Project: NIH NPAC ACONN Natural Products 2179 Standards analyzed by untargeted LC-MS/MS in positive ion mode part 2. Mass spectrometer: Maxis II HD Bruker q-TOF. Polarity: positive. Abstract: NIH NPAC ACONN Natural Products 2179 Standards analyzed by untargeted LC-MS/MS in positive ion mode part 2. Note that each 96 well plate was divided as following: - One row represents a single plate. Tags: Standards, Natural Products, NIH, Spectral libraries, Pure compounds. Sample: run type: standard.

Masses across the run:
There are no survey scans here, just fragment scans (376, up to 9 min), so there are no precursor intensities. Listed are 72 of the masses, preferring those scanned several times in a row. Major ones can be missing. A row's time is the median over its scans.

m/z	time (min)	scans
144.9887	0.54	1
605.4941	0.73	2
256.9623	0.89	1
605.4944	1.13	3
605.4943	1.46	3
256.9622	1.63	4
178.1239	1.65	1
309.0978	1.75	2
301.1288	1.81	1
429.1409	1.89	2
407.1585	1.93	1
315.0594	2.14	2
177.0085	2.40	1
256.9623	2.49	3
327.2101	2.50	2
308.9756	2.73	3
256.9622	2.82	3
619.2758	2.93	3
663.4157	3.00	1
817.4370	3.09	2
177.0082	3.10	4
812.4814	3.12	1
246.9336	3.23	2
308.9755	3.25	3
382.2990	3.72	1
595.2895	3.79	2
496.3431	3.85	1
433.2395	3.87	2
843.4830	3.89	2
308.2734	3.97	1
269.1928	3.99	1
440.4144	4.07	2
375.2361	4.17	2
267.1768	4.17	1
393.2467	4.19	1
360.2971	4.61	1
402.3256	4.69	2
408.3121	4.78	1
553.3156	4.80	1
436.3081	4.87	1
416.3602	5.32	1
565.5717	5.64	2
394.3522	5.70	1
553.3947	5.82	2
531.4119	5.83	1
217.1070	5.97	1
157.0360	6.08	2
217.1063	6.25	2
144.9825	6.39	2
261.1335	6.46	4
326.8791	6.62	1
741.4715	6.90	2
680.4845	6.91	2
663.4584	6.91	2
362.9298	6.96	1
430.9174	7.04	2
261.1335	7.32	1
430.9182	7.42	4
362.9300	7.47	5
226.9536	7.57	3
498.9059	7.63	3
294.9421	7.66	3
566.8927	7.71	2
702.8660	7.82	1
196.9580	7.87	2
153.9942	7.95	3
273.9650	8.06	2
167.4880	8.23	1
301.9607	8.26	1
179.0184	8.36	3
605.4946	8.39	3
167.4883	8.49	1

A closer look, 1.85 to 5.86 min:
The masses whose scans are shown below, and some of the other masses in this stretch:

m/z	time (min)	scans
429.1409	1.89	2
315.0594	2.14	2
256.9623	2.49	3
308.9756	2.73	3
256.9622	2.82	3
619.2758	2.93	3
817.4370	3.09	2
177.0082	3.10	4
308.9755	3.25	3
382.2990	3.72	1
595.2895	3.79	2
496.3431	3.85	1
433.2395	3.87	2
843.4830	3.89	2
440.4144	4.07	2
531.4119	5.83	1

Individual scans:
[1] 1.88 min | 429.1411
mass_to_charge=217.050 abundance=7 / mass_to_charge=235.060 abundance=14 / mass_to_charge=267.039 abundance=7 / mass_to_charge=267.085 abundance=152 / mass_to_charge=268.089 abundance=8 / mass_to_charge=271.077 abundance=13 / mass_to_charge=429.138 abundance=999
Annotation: C17H26NaO11+; most likely C17H26O11 as [M+Na]+. No structure assigned. Likely class: Prenol lipids.
Ranked candidates for C17H26O11 [M+Na]+:
0.05 10-Hydroxyloganin, COC(=O)C1=COC(OC2OC(CO)C(O)C(O)C2O)C2C1CC(O)C2CO
0.05 6beta-hydroxyloganin, COC(=O)C1=COC(OC2OC(CO)C(O)C(O)C2O)C2C(C)C(O)C(O)C12
0.90 none of these

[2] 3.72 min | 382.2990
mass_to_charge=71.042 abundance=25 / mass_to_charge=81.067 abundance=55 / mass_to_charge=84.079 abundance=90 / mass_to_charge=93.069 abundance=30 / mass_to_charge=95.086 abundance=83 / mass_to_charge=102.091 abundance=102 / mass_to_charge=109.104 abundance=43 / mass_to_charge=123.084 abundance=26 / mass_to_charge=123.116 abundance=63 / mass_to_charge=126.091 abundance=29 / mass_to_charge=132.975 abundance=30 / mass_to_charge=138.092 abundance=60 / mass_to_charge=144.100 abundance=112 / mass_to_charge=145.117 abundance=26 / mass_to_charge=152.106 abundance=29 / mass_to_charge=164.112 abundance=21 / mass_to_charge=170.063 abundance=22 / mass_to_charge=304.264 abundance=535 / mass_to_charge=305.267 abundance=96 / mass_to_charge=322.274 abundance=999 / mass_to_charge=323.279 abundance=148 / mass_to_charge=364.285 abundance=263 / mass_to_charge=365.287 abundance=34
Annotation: The ion is C22H40NO4+.

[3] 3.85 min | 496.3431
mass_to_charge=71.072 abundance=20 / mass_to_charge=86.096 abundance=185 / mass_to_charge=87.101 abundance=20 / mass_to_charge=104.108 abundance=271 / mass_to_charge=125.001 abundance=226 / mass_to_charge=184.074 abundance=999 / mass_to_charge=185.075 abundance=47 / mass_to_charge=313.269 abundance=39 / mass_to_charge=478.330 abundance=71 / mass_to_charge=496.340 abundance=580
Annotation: The ion is C24H51NO7P+. Likely class: Glycerophospholipids.

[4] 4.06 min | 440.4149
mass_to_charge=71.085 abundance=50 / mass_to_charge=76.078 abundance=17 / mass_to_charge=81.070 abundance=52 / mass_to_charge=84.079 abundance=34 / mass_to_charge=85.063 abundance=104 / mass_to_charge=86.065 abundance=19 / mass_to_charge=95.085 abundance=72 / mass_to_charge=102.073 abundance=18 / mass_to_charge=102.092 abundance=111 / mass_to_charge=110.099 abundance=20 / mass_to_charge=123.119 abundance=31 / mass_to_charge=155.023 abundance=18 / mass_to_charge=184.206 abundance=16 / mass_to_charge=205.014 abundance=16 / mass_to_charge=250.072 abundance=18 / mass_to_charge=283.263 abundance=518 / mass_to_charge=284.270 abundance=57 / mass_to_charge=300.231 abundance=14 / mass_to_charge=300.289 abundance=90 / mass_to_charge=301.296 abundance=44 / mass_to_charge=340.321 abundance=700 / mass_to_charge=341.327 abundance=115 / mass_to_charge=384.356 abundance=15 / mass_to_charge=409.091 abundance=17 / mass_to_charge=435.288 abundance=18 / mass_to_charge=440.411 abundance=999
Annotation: C27H54NO3+; most likely C27H53NO3 as [M+H]+. No structure assigned.
Ranked candidates for C27H53NO3 [M+H]+:
0.20 CCCCCCCCCCCCCCCC(=O)OCCN1C(C)(C)CC(O)CC1(C)C (in silico)
0.80 none of these

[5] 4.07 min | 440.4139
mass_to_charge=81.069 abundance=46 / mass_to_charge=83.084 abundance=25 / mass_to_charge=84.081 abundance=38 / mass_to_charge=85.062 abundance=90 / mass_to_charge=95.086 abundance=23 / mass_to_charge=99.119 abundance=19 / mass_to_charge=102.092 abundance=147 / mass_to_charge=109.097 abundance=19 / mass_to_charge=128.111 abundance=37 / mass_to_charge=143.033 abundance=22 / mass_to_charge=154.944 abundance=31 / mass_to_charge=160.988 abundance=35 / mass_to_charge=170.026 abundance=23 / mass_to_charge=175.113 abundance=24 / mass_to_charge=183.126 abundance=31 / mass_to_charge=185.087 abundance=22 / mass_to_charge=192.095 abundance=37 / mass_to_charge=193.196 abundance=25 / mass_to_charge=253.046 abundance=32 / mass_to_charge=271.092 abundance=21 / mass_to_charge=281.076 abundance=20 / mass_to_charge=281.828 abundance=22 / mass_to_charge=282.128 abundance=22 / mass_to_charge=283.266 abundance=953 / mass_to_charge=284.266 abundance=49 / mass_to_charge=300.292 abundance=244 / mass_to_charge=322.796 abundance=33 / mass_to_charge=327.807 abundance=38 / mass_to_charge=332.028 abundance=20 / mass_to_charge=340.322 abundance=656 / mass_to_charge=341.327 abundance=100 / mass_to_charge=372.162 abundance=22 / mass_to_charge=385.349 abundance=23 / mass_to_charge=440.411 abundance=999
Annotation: C27H54NO3+; most likely C27H53NO3 as [M+H]+. No structure assigned.
Ranked candidates for C27H53NO3 [M+H]+:
0.20 CCCCCCCCCCCCCCCC(=O)OCCN1C(C)(C)CC(O)CC1(C)C (in silico)
0.80 none of these

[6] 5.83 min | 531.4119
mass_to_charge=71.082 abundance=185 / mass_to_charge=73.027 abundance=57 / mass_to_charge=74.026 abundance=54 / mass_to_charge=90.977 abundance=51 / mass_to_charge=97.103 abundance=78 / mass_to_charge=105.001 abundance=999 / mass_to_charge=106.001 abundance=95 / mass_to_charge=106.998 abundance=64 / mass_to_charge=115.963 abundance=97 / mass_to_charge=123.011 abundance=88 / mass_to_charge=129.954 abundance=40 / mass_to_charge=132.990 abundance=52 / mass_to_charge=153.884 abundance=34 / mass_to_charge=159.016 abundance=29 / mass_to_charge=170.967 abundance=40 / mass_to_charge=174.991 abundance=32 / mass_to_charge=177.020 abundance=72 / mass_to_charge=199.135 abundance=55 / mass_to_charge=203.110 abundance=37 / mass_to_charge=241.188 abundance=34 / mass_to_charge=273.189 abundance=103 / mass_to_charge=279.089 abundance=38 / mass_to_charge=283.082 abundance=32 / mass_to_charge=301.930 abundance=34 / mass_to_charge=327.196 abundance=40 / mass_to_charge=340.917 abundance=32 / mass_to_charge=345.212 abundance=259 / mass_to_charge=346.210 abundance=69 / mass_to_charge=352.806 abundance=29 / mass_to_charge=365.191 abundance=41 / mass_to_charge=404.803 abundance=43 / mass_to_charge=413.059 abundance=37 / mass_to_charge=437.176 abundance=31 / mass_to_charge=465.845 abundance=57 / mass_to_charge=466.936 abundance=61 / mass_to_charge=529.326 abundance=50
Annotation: C30H59O5S+; most likely C30H58O5S as [M+H]+. No structure assigned. Likely class: Carboxylic acids and derivatives.

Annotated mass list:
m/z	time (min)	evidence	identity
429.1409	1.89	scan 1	probably C17H26O11 [M+Na]+
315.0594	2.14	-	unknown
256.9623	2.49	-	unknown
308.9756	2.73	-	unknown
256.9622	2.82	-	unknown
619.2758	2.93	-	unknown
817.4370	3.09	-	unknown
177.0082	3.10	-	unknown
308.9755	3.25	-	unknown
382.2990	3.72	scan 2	C22H40NO4+
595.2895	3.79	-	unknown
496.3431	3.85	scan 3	C24H51NO7P+
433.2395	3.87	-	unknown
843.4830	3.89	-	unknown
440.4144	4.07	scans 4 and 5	probably C27H53NO3 [M+H]+
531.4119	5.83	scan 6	probably C30H58O5S [M+H]+